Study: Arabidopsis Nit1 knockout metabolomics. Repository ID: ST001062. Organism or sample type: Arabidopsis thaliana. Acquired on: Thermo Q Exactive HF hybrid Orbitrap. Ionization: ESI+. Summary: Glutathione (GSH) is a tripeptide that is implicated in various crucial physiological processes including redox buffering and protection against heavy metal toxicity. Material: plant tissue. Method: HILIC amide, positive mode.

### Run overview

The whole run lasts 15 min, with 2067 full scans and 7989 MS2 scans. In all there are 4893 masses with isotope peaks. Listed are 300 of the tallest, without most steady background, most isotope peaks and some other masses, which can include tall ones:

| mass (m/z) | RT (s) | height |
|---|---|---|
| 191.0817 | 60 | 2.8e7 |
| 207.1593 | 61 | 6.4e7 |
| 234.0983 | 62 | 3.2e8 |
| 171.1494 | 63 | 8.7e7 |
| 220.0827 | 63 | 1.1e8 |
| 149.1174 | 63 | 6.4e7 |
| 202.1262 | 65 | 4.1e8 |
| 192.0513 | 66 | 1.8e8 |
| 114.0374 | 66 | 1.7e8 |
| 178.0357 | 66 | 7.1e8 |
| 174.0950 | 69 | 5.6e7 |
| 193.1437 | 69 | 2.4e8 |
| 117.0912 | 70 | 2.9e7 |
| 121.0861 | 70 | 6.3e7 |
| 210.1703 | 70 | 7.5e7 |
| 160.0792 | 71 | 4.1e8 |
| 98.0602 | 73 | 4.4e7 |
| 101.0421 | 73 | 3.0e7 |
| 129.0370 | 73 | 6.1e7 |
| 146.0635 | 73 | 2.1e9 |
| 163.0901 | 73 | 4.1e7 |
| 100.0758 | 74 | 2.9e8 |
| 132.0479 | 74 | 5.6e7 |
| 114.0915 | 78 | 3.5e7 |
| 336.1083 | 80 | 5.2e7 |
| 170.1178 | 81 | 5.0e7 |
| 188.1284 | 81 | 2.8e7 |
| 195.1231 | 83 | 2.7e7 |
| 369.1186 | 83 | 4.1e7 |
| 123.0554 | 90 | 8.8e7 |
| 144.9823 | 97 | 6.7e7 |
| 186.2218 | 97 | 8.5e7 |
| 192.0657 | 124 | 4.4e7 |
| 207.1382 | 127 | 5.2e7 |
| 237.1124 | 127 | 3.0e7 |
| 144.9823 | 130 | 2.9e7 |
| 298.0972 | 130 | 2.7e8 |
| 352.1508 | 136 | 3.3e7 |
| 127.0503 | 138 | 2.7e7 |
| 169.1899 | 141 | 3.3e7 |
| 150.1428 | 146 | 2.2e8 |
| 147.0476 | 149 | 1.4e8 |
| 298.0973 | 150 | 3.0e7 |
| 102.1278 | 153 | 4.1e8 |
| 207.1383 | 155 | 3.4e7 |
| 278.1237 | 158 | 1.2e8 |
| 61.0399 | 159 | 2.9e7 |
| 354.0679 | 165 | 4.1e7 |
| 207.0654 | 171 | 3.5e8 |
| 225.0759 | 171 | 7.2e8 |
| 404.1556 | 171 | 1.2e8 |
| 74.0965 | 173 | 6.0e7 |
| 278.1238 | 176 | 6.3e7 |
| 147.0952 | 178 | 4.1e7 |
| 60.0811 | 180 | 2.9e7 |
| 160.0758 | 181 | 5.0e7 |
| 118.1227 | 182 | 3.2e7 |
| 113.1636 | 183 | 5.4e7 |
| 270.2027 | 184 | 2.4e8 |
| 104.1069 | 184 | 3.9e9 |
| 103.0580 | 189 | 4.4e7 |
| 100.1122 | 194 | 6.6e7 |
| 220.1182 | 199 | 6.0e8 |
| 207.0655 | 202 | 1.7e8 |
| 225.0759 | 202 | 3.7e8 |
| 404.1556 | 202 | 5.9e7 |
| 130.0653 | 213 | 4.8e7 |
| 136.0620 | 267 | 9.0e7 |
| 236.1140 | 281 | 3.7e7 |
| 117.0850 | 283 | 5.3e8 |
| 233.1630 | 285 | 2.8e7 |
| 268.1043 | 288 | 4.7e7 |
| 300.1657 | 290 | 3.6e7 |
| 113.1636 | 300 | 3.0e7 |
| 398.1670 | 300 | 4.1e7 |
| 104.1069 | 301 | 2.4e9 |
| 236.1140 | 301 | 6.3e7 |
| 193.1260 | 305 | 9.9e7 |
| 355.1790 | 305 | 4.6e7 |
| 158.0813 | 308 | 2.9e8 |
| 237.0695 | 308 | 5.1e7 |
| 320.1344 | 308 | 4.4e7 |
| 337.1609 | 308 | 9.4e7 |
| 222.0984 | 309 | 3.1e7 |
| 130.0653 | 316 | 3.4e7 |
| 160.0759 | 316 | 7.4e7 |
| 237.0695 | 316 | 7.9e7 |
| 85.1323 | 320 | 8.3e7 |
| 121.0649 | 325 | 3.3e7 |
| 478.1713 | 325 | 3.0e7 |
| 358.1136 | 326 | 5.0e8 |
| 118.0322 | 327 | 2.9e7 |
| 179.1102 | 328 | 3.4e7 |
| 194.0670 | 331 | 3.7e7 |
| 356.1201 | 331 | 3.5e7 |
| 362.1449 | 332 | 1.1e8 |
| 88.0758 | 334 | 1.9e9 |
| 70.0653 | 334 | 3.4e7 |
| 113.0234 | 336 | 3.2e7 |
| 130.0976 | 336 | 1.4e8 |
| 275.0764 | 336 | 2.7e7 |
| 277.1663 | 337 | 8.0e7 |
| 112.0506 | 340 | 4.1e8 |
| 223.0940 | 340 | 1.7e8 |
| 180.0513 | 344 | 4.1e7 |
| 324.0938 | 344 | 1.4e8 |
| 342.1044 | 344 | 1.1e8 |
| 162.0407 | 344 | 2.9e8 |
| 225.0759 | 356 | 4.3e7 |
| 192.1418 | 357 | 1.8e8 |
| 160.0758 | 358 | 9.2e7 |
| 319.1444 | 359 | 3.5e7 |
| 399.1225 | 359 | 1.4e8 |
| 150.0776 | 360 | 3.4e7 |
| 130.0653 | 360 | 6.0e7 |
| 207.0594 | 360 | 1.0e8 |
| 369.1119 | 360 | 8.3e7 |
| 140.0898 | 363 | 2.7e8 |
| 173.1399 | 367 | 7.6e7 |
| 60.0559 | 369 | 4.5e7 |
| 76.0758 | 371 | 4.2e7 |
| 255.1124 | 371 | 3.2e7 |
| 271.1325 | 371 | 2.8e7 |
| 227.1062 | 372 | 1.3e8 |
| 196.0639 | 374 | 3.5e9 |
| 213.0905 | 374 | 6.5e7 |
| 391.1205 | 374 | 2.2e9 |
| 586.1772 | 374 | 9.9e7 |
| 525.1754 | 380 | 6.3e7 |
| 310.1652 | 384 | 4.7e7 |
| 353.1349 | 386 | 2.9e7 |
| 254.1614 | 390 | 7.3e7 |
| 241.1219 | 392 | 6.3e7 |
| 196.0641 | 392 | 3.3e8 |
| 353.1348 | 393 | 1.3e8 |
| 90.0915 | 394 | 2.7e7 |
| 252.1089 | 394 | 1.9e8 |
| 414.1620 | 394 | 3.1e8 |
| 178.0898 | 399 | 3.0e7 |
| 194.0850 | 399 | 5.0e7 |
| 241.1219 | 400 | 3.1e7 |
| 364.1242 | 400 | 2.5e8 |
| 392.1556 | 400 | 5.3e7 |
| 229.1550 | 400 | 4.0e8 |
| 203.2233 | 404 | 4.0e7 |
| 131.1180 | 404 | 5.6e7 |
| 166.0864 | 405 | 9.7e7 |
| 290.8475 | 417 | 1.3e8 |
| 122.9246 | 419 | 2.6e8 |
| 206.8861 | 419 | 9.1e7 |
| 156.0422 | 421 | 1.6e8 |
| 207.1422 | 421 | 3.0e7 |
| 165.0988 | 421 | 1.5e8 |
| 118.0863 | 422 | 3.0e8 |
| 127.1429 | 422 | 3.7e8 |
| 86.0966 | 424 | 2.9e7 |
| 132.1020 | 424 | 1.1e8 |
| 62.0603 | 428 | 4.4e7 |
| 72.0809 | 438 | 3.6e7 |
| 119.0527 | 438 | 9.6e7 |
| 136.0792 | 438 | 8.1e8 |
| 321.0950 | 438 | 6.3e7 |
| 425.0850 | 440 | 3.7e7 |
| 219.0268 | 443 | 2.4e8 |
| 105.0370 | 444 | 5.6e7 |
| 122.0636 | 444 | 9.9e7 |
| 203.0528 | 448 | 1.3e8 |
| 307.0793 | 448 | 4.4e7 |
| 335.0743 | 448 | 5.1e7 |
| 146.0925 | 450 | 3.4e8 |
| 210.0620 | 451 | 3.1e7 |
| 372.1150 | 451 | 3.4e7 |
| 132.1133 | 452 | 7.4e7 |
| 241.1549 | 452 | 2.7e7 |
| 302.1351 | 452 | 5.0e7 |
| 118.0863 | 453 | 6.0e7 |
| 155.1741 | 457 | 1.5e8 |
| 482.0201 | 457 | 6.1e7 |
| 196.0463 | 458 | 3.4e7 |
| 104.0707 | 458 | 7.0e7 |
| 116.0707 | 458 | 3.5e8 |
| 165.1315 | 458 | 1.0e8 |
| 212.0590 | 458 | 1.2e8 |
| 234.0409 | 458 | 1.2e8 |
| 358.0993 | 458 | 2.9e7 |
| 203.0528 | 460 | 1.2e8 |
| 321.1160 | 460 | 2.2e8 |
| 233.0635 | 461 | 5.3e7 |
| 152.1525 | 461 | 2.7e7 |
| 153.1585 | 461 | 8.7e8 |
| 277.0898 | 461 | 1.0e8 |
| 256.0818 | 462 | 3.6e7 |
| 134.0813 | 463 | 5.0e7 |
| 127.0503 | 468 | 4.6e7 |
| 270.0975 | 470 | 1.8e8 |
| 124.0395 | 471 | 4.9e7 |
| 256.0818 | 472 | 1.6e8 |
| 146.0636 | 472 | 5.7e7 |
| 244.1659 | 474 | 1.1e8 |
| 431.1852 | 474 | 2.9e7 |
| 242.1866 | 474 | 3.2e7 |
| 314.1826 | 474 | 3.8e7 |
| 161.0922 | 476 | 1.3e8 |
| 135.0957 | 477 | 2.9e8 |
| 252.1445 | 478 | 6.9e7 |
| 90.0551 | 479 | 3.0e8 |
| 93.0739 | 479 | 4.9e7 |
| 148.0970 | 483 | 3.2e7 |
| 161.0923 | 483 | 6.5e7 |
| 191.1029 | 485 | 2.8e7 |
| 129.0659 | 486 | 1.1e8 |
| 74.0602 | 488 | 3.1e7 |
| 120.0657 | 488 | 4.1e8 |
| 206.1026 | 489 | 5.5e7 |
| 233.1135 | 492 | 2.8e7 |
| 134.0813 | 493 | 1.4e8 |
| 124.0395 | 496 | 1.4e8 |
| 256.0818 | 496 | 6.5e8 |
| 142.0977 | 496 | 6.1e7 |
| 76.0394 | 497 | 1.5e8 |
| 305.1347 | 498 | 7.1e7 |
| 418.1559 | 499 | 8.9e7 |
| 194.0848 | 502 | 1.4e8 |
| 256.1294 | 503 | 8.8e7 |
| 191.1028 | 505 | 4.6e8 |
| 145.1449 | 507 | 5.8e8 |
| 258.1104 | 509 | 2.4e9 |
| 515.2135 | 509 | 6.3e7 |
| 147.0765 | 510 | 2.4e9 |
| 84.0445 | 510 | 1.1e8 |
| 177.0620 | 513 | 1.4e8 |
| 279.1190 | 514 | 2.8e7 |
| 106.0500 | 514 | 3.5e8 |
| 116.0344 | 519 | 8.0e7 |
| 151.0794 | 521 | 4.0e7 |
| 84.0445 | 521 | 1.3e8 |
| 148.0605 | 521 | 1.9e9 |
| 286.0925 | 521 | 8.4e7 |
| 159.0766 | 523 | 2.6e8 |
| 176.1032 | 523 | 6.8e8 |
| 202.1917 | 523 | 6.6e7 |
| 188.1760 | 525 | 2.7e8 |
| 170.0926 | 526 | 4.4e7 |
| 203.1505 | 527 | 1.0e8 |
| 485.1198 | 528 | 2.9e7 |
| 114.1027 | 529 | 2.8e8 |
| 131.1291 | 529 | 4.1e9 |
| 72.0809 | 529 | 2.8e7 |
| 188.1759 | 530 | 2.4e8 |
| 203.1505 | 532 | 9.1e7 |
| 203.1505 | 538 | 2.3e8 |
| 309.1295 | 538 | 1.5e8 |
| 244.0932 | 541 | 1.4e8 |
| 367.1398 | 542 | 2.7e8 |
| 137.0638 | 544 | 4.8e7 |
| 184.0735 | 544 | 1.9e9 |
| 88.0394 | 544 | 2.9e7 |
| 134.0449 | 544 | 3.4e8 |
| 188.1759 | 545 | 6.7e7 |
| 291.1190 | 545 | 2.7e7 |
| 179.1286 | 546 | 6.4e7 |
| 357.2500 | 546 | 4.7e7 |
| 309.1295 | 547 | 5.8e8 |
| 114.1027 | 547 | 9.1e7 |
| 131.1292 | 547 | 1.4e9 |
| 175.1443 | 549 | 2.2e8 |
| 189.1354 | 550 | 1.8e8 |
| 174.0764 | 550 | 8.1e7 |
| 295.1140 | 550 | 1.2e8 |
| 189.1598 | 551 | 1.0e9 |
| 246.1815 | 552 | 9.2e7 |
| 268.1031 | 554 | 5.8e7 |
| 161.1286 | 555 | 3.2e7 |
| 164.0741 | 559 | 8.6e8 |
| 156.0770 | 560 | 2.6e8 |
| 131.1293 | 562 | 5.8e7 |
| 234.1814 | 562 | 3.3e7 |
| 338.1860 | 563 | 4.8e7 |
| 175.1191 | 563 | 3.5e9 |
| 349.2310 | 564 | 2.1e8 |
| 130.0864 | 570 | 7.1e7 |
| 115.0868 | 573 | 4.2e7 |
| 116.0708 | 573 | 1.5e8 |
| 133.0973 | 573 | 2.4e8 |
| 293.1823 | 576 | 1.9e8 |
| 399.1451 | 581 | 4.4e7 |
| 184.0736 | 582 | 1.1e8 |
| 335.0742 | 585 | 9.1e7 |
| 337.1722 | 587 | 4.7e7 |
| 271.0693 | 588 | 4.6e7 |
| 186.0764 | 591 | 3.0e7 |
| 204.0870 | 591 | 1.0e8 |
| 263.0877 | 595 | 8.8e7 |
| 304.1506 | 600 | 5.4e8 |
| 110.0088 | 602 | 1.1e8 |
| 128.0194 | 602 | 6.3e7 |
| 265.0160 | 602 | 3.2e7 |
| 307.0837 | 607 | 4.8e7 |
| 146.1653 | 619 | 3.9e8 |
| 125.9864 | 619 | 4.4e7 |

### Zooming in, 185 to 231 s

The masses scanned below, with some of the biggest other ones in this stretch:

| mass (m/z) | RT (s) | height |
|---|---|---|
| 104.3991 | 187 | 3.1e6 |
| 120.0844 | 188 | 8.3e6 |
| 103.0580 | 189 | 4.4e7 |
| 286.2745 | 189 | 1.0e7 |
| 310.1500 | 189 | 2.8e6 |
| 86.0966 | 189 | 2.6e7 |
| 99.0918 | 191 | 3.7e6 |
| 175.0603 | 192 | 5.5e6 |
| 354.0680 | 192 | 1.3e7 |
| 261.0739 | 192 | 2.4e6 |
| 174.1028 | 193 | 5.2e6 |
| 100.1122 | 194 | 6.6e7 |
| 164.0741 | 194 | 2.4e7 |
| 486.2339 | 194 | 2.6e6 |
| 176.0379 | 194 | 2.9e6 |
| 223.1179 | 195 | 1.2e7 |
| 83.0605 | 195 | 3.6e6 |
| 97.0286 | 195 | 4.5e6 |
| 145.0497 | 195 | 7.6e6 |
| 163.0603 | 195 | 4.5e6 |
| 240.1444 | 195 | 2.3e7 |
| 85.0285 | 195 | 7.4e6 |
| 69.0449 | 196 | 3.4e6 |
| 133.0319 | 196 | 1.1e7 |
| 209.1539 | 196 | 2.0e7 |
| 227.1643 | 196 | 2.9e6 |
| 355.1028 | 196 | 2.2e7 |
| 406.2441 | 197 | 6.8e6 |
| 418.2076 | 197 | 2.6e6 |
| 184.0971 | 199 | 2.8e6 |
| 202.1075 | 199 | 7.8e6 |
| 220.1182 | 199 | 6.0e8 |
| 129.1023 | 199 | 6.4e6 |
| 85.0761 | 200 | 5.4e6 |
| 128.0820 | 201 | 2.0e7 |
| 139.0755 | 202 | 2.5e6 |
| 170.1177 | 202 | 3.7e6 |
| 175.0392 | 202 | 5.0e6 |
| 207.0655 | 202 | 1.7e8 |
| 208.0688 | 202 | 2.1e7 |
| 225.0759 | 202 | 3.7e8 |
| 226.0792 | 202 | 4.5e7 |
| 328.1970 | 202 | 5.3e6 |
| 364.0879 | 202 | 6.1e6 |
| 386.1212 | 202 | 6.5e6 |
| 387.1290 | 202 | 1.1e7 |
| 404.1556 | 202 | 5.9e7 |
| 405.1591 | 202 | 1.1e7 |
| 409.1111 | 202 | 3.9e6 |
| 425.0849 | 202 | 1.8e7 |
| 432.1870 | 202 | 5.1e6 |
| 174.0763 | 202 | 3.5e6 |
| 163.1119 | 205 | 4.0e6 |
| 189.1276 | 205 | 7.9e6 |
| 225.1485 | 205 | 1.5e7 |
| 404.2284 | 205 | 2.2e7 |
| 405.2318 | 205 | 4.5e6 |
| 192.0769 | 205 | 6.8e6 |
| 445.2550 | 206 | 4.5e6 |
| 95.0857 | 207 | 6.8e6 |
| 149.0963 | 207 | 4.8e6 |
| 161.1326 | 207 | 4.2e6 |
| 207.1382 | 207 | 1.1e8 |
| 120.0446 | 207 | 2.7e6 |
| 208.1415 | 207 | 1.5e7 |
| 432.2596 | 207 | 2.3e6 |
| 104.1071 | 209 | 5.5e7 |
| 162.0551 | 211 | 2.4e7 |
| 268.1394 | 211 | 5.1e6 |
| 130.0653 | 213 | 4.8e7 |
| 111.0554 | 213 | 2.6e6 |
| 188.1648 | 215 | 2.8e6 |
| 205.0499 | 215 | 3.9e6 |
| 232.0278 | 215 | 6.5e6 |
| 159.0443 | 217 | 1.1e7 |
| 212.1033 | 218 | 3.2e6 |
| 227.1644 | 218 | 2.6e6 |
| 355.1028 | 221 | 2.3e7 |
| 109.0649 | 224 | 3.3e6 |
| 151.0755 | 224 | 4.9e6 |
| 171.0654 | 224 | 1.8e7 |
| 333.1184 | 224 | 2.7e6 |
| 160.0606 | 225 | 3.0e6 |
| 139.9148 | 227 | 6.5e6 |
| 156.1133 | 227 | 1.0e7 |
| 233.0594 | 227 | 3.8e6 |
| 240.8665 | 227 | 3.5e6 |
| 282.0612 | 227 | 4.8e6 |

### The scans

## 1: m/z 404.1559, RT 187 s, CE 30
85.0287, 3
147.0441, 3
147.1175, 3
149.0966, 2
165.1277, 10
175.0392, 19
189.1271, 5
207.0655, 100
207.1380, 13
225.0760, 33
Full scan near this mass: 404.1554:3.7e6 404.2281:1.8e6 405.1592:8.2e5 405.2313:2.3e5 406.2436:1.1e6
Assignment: [M+NH4]+ of C17H22O10; a weak lead is Sinapic acid O-glucoside, COc1cc(C=CC(=O)O)cc(OC)c1OC1OC(CO)C(O)C(O)C1O or something close to it. (p = 0.52).
Fragment ions: m/z 165.1277 C11H17O+ | m/z 175.0392 C10H7O3+ | m/z 189.1271 C13H17O+ | m/z 207.0655 C11H11O4+ | m/z 207.1380 C13H19O2+ | m/z 225.0760 C11H13O5+
Ranked candidates for C17H22O10 [M+NH4]+: Sinapic acid O-glucoside, COc1cc(C=CC(=O)O)cc(OC)c1OC1OC(CO)C(O)C(O)C1O 37% | Sinapoylhexoside, COc1cc(C=CC(=O)OC2OC(CO)C(O)C(O)C2O)cc(OC)c1O 37% | something else 26%

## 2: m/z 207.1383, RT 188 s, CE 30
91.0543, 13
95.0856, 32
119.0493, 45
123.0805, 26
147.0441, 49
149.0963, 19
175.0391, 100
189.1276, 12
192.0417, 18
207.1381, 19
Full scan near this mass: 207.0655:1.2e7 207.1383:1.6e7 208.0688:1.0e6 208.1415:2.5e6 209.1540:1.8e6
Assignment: Composition C13H19O2+; not identified further. Possibly formed in the source.

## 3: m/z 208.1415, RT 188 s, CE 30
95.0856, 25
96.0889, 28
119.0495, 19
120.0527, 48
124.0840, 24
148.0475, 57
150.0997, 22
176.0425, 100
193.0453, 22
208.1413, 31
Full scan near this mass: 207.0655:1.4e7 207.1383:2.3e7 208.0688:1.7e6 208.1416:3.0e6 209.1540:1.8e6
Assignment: Composition C13H19O2+; not identified further. What was isolated is the M+1 isotope of that ion.

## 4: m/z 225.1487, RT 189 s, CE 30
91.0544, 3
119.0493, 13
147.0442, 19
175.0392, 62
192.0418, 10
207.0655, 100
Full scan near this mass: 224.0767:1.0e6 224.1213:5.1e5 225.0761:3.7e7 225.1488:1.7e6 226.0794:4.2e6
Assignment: Composition C13H21O3+; not identified further. A better scan would help confirm this. Much of the strong signal is not assigned to this ion. The spectrum may be mixed.

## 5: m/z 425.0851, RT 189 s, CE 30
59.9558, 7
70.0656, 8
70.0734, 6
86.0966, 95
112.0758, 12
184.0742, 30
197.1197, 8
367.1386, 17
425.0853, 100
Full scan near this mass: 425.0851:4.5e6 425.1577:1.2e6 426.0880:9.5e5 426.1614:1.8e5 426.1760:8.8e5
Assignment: Appears at about the same time as scan 1, and the two masses fit one molecule, C17H22O10, as [M+NH4]+ there and [M+K]+ here. Without that clue: Low-mass fragments fit 112.0758 C6H10NO+, 86.0966 C5H12N+, 70.0656 C4H8N+.

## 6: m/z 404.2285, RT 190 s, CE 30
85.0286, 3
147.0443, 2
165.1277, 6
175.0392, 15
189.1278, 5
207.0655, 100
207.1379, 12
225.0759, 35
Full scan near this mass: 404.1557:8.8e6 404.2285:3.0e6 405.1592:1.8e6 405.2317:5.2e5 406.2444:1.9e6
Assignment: Ion C19H34NO8+, likely [M+NH4]+ of C19H30O8; structure open. (p = 0.90) The spectrum may be mixed.
Fragment ions: m/z 165.1277 C11H17O+ | m/z 175.0392 C10H7O3+ | m/z 189.1278 C13H17O+ | m/z 207.0655 C11H11O4+ | m/z 207.1379 C13H19O2+

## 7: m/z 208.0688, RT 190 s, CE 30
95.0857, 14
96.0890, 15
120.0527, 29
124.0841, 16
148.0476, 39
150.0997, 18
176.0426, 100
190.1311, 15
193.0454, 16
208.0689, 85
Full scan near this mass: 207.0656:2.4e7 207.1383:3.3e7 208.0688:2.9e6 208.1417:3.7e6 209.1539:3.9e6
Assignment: Composition C11H11O4+; not identified further. What was isolated is the M+1 isotope of that ion. The spectrum may be mixed.

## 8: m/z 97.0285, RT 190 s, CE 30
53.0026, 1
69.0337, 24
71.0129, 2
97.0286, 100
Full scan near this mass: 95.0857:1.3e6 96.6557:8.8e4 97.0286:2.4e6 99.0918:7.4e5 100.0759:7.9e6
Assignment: Ion C5H5O2+, likely [M+H]+ of C5H4O2; structure open. (p = 0.86).
Fragment ions: m/z 53.0026 C3HO+ | m/z 69.0337 C4H5O+ | m/z 71.0129 C3H3O2+ | m/z 97.0286 C5H5O2+ precursor
Ranked candidates for C5H4O2 [M+H]+: 4-Pyrone, O=c1ccocc1 7% | 2,5-dioxabicyclo[4.1.0]hepta-1(6),3-diene, C1=COC2=C(C2)O1 5% | something else 88%

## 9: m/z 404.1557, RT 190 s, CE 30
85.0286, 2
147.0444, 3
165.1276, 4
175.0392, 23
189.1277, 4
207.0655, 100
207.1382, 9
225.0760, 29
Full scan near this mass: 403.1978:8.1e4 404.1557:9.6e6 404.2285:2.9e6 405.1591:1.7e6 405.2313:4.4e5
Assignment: [M+NH4]+ of C17H22O10; a weak lead is Sinapic acid O-glucoside, COc1cc(C=CC(=O)O)cc(OC)c1OC1OC(CO)C(O)C(O)C1O or something close to it. (p = 0.52).
Fragment ions: m/z 165.1276 C11H17O+ | m/z 175.0392 C10H7O3+ | m/z 207.0655 C11H11O4+ | m/z 207.1382 C13H19O2+ | m/z 225.0760 C11H13O5+
Ranked candidates for C17H22O10 [M+NH4]+: Sinapic acid O-glucoside, COc1cc(C=CC(=O)O)cc(OC)c1OC1OC(CO)C(O)C(O)C1O 38% | Sinapoylhexoside, COc1cc(C=CC(=O)OC2OC(CO)C(O)C(O)C2O)cc(OC)c1O 38% | something else 24%

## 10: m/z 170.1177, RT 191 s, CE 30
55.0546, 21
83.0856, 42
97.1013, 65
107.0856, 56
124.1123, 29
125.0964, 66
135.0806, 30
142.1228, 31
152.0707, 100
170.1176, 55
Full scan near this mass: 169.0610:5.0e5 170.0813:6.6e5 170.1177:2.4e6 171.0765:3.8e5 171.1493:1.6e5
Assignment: Composition C9H16NO2+; not identified further. (p = 1.00).
Fragment ions: m/z 55.0546 C4H7+ | m/z 83.0856 C6H11+ | m/z 97.1013 C7H13+ | m/z 107.0856 C8H11+ | m/z 124.1123 C8H14N+ | m/z 125.0964 C8H13O+ | m/z 135.0806 C9H11O+ | m/z 142.1228 C8H16NO+ | m/z 170.1176 C9H16NO2+ precursor

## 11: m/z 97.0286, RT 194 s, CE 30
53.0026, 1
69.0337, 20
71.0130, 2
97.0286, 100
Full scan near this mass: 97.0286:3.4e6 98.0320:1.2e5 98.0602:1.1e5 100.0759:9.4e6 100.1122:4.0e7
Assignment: Ion C5H5O2+, likely [M+H]+ of C5H4O2; structure open. (p = 0.86).
Fragment ions: m/z 53.0026 C3HO+ | m/z 69.0337 C4H5O+ | m/z 71.0130 C3H3O2+ | m/z 97.0286 C5H5O2+ precursor
Ranked candidates for C5H4O2 [M+H]+: 4-Pyrone, O=c1ccocc1 7% | 2,5-dioxabicyclo[4.1.0]hepta-1(6),3-diene, C1=COC2=C(C2)O1 5% | something else 88%

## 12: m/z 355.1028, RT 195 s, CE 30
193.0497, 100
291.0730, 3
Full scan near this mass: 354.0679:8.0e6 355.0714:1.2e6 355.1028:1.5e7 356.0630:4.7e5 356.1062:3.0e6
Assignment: Likely Scopolin, COc1cc2ccc(=O)oc2cc1OC1OC(CO)C(O)C(O)C1O or a close isomer (C16H18O9, [M+H]+). (p = 0.80).
Fragment ions: m/z 193.0497 C10H9O4+
Ranked candidates for C16H18O9 [M+H]+: Scopolin, COc1cc2ccc(=O)oc2cc1OC1OC(CO)C(O)C(O)C1O 30% | Magnolioside, COc1cc2oc(=O)ccc2cc1OC1OC(CO)C(O)C(O)C1O 3% | something else 67%

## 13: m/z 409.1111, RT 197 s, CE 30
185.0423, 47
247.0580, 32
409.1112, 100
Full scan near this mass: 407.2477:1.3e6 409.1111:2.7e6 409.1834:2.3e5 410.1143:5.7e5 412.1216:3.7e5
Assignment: Elutes with scan 1, and the two masses fit one molecule, C17H22O10, as [M+NH4]+ there and [M+Na]+ here. From this scan alone: [M+Na]+ of C17H22O10; a weak lead is Sinapoylhexoside, COc1cc(C=CC(=O)OC2OC(CO)C(O)C(O)C2O)cc(OC)c1O or something close to it. (p = 0.64).
Fragment ions: m/z 185.0423 C6H10NaO5+ | m/z 247.0580 C11H12NaO5+ | m/z 409.1112 C17H22NaO10+ precursor
Ranked candidates for C17H22O10 [M+Na]+: Sinapoylhexoside, COc1cc(C=CC(=O)OC2OC(CO)C(O)C(O)C2O)cc(OC)c1O 13% | Sinapic acid O-glucoside, COc1cc(C=CC(=O)O)cc(OC)c1OC1OC(CO)C(O)C(O)C1O 7% | something else 80%

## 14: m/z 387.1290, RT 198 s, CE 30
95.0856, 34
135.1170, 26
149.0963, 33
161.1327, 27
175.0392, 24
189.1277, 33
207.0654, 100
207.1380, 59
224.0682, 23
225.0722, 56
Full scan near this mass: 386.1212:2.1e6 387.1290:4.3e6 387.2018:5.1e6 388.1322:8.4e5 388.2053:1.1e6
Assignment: [M+H]+ of C17H22O10; a weak lead is Sinapoylhexoside, COc1cc(C=CC(=O)OC2OC(CO)C(O)C(O)C2O)cc(OC)c1O or something close to it. (p = 0.57) The spectrum may be mixed.
Fragment ions: m/z 95.0856 C7H11+ | m/z 135.1170 C10H15+ | m/z 149.0963 C10H13O+ | m/z 161.1327 C12H17+ | m/z 175.0392 C10H7O3+ | m/z 189.1277 C13H17O+ | m/z 207.0654 C11H11O4+ | m/z 207.1380 C13H19O2+ | m/z 224.0682 C11H12O5+•

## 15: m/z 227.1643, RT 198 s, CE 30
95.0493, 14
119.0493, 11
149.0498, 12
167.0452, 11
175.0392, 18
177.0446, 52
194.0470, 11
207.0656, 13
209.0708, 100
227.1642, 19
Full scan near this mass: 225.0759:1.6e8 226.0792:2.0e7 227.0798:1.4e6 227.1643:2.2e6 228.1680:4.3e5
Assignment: Composition C13H23O3+; not identified further. Another ion of the same compound would help confirm this. Much of the strong signal is not assigned to this ion.

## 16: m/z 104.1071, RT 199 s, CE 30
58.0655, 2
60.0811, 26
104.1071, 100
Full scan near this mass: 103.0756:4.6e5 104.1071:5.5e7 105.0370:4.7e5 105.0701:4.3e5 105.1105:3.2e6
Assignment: Best structure, with high confidence: Choline, C[N+](C)(C)CCO (C5H14NO, [M]+). (p = 0.93). Likely class: Organonitrogen compounds.
Fragment ions: m/z 58.0655 C3H8N+ dimethyliminium | m/z 60.0811 C3H10N+ protonated trimethylamine | m/z 104.1071 C5H14NO+ precursor
Ranked candidates for C5H14NO [M]+: Choline, C[N+](C)(C)CCO 93% | something else 7%

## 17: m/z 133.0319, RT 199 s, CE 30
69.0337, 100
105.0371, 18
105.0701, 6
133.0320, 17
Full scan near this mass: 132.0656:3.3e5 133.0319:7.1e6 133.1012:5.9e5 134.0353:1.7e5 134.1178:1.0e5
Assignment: Ion formula probably C5H9O2S+. (p = 0.81).
Fragment ions: m/z 69.0337 C4H5O+ | m/z 105.0371 C4H9OS+ | m/z 133.0320 C5H9O2S+ precursor
Ranked candidates for C5H8O2S [M+H]+: methylsulfanyl 2-methylprop-2-enoate, C=C(C)C(=O)OSC 37% | something else 63%

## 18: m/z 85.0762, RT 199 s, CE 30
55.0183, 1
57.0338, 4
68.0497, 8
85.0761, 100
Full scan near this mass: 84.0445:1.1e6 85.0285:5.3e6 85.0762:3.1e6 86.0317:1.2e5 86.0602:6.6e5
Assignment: Ion C4H9N2+, likely [M+H]+ of C4H8N2; structure open. (p = 0.98).
Fragment ions: m/z 68.0497 C4H6N+ | m/z 85.0761 C4H9N2+ precursor

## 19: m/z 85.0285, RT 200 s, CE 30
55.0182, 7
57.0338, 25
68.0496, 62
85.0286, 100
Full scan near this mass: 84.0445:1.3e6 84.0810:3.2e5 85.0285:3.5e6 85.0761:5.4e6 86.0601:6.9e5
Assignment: Composition C4H5O2+; not identified further. A better scan would help confirm this. The spectrum may be mixed.

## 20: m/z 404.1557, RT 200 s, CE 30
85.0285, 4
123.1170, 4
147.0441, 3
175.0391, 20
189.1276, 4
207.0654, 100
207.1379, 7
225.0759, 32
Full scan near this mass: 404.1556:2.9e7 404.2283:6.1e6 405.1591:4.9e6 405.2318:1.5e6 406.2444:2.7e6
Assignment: [M+NH4]+ of C17H22O10; a weak lead is Sinapic acid O-glucoside, COc1cc(C=CC(=O)O)cc(OC)c1OC1OC(CO)C(O)C(O)C1O or something close to it. (p = 0.52).
Fragment ions: m/z 85.0285 C4H5O2+ | m/z 175.0391 C10H7O3+ | m/z 207.0654 C11H11O4+ | m/z 207.1379 C13H19O2+ | m/z 225.0759 C11H13O5+
Ranked candidates for C17H22O10 [M+NH4]+: Sinapic acid O-glucoside, COc1cc(C=CC(=O)O)cc(OC)c1OC1OC(CO)C(O)C(O)C1O 38% | Sinapoylhexoside, COc1cc(C=CC(=O)OC2OC(CO)C(O)C(O)C2O)cc(OC)c1O 38% | something else 24%

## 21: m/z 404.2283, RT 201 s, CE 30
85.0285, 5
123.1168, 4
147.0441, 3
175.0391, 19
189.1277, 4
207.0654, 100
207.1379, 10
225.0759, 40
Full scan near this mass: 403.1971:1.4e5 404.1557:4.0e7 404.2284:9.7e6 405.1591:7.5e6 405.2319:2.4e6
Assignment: Ion C19H34NO8+, likely [M+NH4]+ of C19H30O8; structure open. (p = 0.88) The spectrum may be mixed.
Fragment ions: m/z 85.0285 C4H5O2+ | m/z 123.1168 C9H15+ | m/z 175.0391 C10H7O3+ | m/z 189.1277 C13H17O+ | m/z 207.0654 C11H11O4+ | m/z 207.1379 C13H19O2+

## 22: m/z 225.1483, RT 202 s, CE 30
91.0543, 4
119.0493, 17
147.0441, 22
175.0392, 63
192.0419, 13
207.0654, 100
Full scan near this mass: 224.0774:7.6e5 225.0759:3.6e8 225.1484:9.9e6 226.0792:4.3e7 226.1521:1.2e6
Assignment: Composition C13H21O3+; not identified further. A better scan would help confirm this. Much of the strong signal is not assigned to this ion. The spectrum may be mixed.

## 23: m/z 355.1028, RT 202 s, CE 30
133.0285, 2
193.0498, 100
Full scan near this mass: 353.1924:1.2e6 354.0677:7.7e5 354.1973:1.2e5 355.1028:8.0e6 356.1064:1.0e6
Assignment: Likely Scopolin, COc1cc2ccc(=O)oc2cc1OC1OC(CO)C(O)C(O)C1O or a close isomer (C16H18O9, [M+H]+). (p = 0.70).
Fragment ions: m/z 193.0498 C10H9O4+

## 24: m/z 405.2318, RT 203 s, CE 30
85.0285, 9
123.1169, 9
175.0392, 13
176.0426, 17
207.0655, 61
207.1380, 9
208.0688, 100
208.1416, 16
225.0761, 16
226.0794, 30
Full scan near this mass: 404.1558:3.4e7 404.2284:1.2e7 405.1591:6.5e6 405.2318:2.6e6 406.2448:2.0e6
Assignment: Composition C19H34NO8+; not identified further. What was isolated is the M+1 isotope of that ion. The spectrum may be mixed.

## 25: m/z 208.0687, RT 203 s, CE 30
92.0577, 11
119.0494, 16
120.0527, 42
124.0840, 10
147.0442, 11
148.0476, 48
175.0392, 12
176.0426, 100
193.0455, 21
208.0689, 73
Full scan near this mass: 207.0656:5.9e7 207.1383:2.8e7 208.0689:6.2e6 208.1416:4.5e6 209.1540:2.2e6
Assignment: Composition C11H11O4+; not identified further. What was isolated is the M+1 isotope of that ion.

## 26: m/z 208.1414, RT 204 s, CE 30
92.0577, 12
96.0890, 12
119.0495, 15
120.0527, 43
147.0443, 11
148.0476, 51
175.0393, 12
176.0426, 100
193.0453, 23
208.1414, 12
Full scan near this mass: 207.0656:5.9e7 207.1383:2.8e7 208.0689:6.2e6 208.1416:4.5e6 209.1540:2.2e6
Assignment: Composition C13H19O2+; not identified further. What was isolated is the M+1 isotope of that ion. The spectrum may be mixed.

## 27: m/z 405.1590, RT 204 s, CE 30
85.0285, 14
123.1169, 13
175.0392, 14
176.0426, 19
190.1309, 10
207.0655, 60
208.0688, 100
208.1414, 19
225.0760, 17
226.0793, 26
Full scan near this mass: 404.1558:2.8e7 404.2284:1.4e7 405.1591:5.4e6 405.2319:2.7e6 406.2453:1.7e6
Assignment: Composition C17H26NO10+; not identified further. What was isolated is the M+1 isotope of that ion.

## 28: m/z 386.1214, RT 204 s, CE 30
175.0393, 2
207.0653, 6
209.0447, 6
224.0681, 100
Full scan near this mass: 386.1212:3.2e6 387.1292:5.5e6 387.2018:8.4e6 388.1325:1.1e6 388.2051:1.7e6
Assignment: Mass differences fit C6H10O5 to 224.0681. Formula candidates: C13H25NO10P+ 0.52; C18H21NNaO7+ 0.39. If right, neutral C13H24NO10P, [M+H]+. Assuming C13H25NO10P+: fragment formulas: 224.0681 C7H15NO5P+, 209.0447 C10H9O5+, 207.0653 C11H11O4+.

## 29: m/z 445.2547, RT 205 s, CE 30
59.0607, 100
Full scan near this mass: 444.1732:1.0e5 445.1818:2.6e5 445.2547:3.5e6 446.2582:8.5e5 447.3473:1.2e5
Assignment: Ion formula probably C21H37N2O8+. Another ion of the same compound would help confirm this. (p = 0.89).
Fragment ions: m/z 59.0607 C2H7N2+

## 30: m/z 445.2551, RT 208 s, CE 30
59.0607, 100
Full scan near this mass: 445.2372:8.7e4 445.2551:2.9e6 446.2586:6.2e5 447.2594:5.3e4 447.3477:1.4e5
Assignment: Ion formula probably C21H37N2O8+. Another ion of the same compound would help confirm this. (p = 0.87).
Fragment ions: m/z 59.0607 C2H7N2+

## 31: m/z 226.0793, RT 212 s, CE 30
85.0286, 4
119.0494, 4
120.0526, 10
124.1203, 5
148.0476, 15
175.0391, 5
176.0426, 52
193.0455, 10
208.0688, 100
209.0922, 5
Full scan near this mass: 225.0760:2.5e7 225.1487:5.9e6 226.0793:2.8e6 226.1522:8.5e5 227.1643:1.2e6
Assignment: Composition C11H13O5+; not identified further. What was isolated is the M+1 isotope of that ion.

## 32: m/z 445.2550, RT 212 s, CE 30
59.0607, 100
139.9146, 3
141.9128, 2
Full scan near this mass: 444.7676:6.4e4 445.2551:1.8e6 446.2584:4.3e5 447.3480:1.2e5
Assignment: Composition C21H37N2O8+; not identified further. Another ion of the same compound would help confirm this. (p = 0.92).
Fragment ions: m/z 59.0607 C2H7N2+

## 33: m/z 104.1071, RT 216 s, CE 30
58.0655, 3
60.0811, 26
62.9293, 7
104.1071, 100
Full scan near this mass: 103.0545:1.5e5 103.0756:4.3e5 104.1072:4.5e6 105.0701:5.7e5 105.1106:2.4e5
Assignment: Best structure, with high confidence: Choline, C[N+](C)(C)CCO (C5H14NO, [M]+). (p = 0.91).
Fragment ions: m/z 58.0655 C3H8N+ dimethyliminium | m/z 60.0811 C3H10N+ protonated trimethylamine | m/z 104.1071 C5H14NO+ precursor
Ranked candidates for C5H14NO [M]+: Choline, C[N+](C)(C)CCO 91% | something else 9%

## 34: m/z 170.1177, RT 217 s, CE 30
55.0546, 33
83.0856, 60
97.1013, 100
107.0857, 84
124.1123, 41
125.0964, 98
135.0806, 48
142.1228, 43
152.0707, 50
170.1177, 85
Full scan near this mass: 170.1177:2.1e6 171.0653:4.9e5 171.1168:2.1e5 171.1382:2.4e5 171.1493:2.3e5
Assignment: Composition C9H16NO2+; not identified further. (p = 1.00).
Fragment ions: m/z 55.0546 C4H7+ | m/z 83.0856 C6H11+ | m/z 97.1013 C7H13+ | m/z 107.0857 C8H11+ | m/z 124.1123 C8H14N+ | m/z 125.0964 C8H13O+ | m/z 135.0806 C9H11O+ | m/z 142.1228 C8H16NO+ | m/z 170.1177 C9H16NO2+ precursor

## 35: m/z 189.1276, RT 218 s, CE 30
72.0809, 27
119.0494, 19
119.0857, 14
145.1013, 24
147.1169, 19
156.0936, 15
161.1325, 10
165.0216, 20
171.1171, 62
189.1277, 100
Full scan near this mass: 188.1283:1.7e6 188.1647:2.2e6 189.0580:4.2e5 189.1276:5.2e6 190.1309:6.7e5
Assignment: Composition C13H17O+; not identified further. (p = 0.98).
Fragment ions: m/z 119.0494 C8H7O+ | m/z 119.0857 C9H11+ | m/z 145.1013 C11H13+ | m/z 147.1169 C11H15+ | m/z 156.0936 C12H12+• | m/z 161.1325 C12H17+ | m/z 171.1171 C13H15+ | m/z 189.1277 C13H17O+ precursor

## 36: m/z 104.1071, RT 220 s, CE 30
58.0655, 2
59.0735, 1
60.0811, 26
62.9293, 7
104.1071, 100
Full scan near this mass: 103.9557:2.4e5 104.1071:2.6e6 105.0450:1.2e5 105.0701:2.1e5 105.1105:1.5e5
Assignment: Best structure, with high confidence: Choline, C[N+](C)(C)CCO (C5H14NO, [M]+). (p = 0.91). Likely class: Organonitrogen compounds.
Fragment ions: m/z 58.0655 C3H8N+ dimethyliminium | m/z 60.0811 C3H10N+ protonated trimethylamine | m/z 104.1071 C5H14NO+ precursor
Ranked candidates for C5H14NO [M]+: Choline, C[N+](C)(C)CCO 91% | something else 9%

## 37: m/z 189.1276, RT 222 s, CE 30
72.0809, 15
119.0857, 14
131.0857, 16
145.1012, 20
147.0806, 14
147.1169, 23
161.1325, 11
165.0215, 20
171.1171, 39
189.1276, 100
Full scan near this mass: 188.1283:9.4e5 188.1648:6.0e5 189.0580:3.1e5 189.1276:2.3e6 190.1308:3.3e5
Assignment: Composition C13H17O+; not identified further. (p = 0.98).
Fragment ions: m/z 119.0857 C9H11+ | m/z 131.0857 C10H11+ | m/z 145.1012 C11H13+ | m/z 147.0806 C10H11O+ | m/z 147.1169 C11H15+ | m/z 161.1325 C12H17+ | m/z 171.1171 C13H15+ | m/z 189.1276 C13H17O+ precursor

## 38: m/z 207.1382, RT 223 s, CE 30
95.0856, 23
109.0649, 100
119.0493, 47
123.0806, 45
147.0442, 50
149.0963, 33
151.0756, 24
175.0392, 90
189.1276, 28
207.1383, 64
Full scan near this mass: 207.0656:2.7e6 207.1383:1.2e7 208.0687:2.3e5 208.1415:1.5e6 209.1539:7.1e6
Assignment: Composition C13H19O2+; not identified further. (p = 0.98).
Fragment ions: m/z 95.0856 C7H11+ | m/z 109.0649 C7H9O+ | m/z 119.0493 C8H7O+ | m/z 123.0806 C8H11O+ | m/z 149.0963 C10H13O+ | m/z 151.0756 C9H11O2+ | m/z 189.1276 C13H17O+ | m/z 207.1383 C13H19O2+ precursor
Ranked candidates for C13H18O2 [M+H]+: 3,5,5-trimethyl-4-[(E)-3-oxobut-1-enyl]cyclohex-2-en-1-one, CC(=O)C=CC1C(C)=CC(=O)CC1(C)C 8% | 4-Oxo-b-ionone, CC(=O)C=CC1=C(C)C(=O)CCC1(C)C 3% | something else 89%

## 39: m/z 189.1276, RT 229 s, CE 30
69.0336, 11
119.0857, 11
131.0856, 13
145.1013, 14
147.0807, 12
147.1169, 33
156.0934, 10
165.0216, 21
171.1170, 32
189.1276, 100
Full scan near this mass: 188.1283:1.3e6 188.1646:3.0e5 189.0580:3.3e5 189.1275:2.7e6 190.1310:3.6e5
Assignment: Comes out with scan 38, which has this ion among its fragments, so it may be a piece formed before the scan. Going by this scan only: Composition C13H17O+; not identified further. (p = 0.99).
Fragment ions: m/z 69.0336 C4H5O+ | m/z 119.0857 C9H11+ | m/z 131.0856 C10H11+ | m/z 145.1013 C11H13+ | m/z 147.0807 C10H11O+ | m/z 147.1169 C11H15+ | m/z 156.0934 C12H12+• | m/z 171.1170 C13H15+ | m/z 189.1276 C13H17O+ precursor

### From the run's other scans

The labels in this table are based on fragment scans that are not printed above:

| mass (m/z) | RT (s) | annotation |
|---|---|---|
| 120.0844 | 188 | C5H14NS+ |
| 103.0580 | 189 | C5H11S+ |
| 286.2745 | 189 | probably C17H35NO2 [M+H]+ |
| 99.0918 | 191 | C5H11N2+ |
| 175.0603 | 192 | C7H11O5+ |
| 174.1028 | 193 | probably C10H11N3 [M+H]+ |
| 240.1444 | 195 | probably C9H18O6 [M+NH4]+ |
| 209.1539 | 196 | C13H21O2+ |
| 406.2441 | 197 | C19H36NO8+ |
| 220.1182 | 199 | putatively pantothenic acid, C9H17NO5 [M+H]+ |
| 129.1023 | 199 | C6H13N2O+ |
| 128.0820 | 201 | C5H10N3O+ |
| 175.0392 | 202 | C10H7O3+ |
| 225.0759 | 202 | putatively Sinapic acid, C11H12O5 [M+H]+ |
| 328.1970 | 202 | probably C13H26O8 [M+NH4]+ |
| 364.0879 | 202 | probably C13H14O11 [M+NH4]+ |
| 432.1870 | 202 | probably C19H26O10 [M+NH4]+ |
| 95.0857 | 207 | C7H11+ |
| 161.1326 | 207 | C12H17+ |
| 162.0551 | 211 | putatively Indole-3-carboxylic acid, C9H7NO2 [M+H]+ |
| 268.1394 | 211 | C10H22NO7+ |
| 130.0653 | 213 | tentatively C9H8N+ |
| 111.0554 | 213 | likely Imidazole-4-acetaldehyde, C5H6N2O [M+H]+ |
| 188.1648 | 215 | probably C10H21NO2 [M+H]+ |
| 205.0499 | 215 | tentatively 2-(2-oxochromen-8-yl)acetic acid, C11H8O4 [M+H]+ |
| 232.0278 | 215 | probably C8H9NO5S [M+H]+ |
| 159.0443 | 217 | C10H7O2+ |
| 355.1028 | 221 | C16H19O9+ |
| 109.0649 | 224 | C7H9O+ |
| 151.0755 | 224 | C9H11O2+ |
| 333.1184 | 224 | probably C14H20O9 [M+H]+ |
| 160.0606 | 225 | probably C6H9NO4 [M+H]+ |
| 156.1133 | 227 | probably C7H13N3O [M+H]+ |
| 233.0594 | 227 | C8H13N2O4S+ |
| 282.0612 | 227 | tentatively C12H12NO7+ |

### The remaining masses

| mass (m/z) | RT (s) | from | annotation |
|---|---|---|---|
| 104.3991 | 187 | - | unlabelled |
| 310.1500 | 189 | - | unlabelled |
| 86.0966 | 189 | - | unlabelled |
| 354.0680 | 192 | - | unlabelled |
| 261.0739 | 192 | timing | probably [M+K]+ of the molecule that gives 240.1444 (C9H18O6) |
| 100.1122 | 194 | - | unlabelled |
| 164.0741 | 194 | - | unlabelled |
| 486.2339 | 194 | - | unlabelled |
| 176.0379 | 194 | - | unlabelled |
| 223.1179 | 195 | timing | probably [M+H]+ of the molecule that gives 240.1444 (C9H18O6) |
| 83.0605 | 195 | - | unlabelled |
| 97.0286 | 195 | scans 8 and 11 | probably C5H4O2 [M+H]+ |
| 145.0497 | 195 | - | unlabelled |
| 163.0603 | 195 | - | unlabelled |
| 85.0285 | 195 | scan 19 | probably C4H5O2+ (the spectrum may be mixed) |
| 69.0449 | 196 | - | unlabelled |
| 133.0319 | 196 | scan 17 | tentatively C5H9O2S+ |
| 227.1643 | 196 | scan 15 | probably C13H23O3+ (the spectrum may be mixed) |
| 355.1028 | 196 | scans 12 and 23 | likely Scopolin or an isomer, C16H18O9 [M+H]+ |
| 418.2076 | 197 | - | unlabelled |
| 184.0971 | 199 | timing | probably [M+H-2H2O]+ of the molecule that gives 220.1182 (putatively pantothenic acid) |
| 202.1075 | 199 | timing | probably [M+H-H2O]+ of the molecule that gives 220.1182 (putatively pantothenic acid) |
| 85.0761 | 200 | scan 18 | probably C4H8N2 [M+H]+ |
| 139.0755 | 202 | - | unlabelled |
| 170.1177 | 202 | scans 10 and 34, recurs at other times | C9H16NO2+ (perhaps background, or a peak's tail) |
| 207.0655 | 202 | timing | probably [M+H-H2O]+ of the molecule that gives 225.0759 (putatively Sinapic acid) |
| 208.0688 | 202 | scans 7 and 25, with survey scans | probably an isotope peak of 207.0655 |
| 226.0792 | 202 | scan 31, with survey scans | probably an isotope peak of 225.0759 |
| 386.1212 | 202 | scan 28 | unlabelled |
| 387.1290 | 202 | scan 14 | tentatively Sinapoylhexoside or an isomer, C17H22O10 [M+H]+ (the spectrum may be mixed) |
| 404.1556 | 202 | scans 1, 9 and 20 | tentatively Sinapic acid O-glucoside or an isomer, C17H22O10 [M+NH4]+ |
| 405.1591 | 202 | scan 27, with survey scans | probably an isotope peak of 404.1556 |
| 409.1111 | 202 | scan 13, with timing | tentatively Sinapoylhexoside or an isomer, C17H22O10 [M+Na]+, though it may just be [M+Na]+ of the molecule that gives 404.1556 (tentatively Sinapic acid O-glucoside or an isomer) |
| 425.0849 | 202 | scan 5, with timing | probably [M+K]+ of the molecule that gives 404.1556 (tentatively Sinapic acid O-glucoside or an isomer) |
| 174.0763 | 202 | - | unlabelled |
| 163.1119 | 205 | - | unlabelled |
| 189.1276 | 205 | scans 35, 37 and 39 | C13H17O+ |
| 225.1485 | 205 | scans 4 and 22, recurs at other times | probably C13H21O3+ (the spectrum may be mixed) (perhaps background, or a peak's tail) |
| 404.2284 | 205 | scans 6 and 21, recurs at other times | probably C19H30O8 [M+NH4]+ (the spectrum may be mixed) (perhaps background, or a peak's tail) |
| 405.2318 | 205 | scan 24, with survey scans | probably an isotope peak of 404.2284 |
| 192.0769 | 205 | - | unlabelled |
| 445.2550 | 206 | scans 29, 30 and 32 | tentatively C21H37N2O8+ |
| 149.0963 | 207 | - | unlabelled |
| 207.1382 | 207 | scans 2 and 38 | probably C13H19O2+ |
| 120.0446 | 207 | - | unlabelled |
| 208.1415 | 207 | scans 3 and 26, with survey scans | probably an isotope peak of 207.1382 |
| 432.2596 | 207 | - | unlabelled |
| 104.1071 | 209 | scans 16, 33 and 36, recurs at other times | Choline, C5H14NO [M]+ (perhaps background, or a peak's tail) |
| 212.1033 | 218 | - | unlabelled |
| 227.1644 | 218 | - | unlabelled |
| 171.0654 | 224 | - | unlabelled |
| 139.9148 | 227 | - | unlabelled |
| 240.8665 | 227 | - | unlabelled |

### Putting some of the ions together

- At 195 s, 3 masses probably come from one molecule, C9H18O6: 240.1444 [M+NH4]+, 223.1179 [M+H]+ and 261.0739 [M+K]+.
- At 199 s, 3 masses probably come from one molecule, putatively pantothenic acid (C9H17NO5): 220.1182 [M+H]+, 202.1075 [M+H-H2O]+ and 184.0971 [M+H-2H2O]+.
- At 202 s, 2 masses probably come from one molecule, putatively Sinapic acid (C11H12O5): 225.0759 [M+H]+ and 207.0655 [M+H-H2O]+.
- At 202 s, 2 masses probably come from one molecule, tentatively Sinapic acid O-glucoside or an isomer (C17H22O10): 404.1556 [M+NH4]+ and 425.0849 [M+K]+.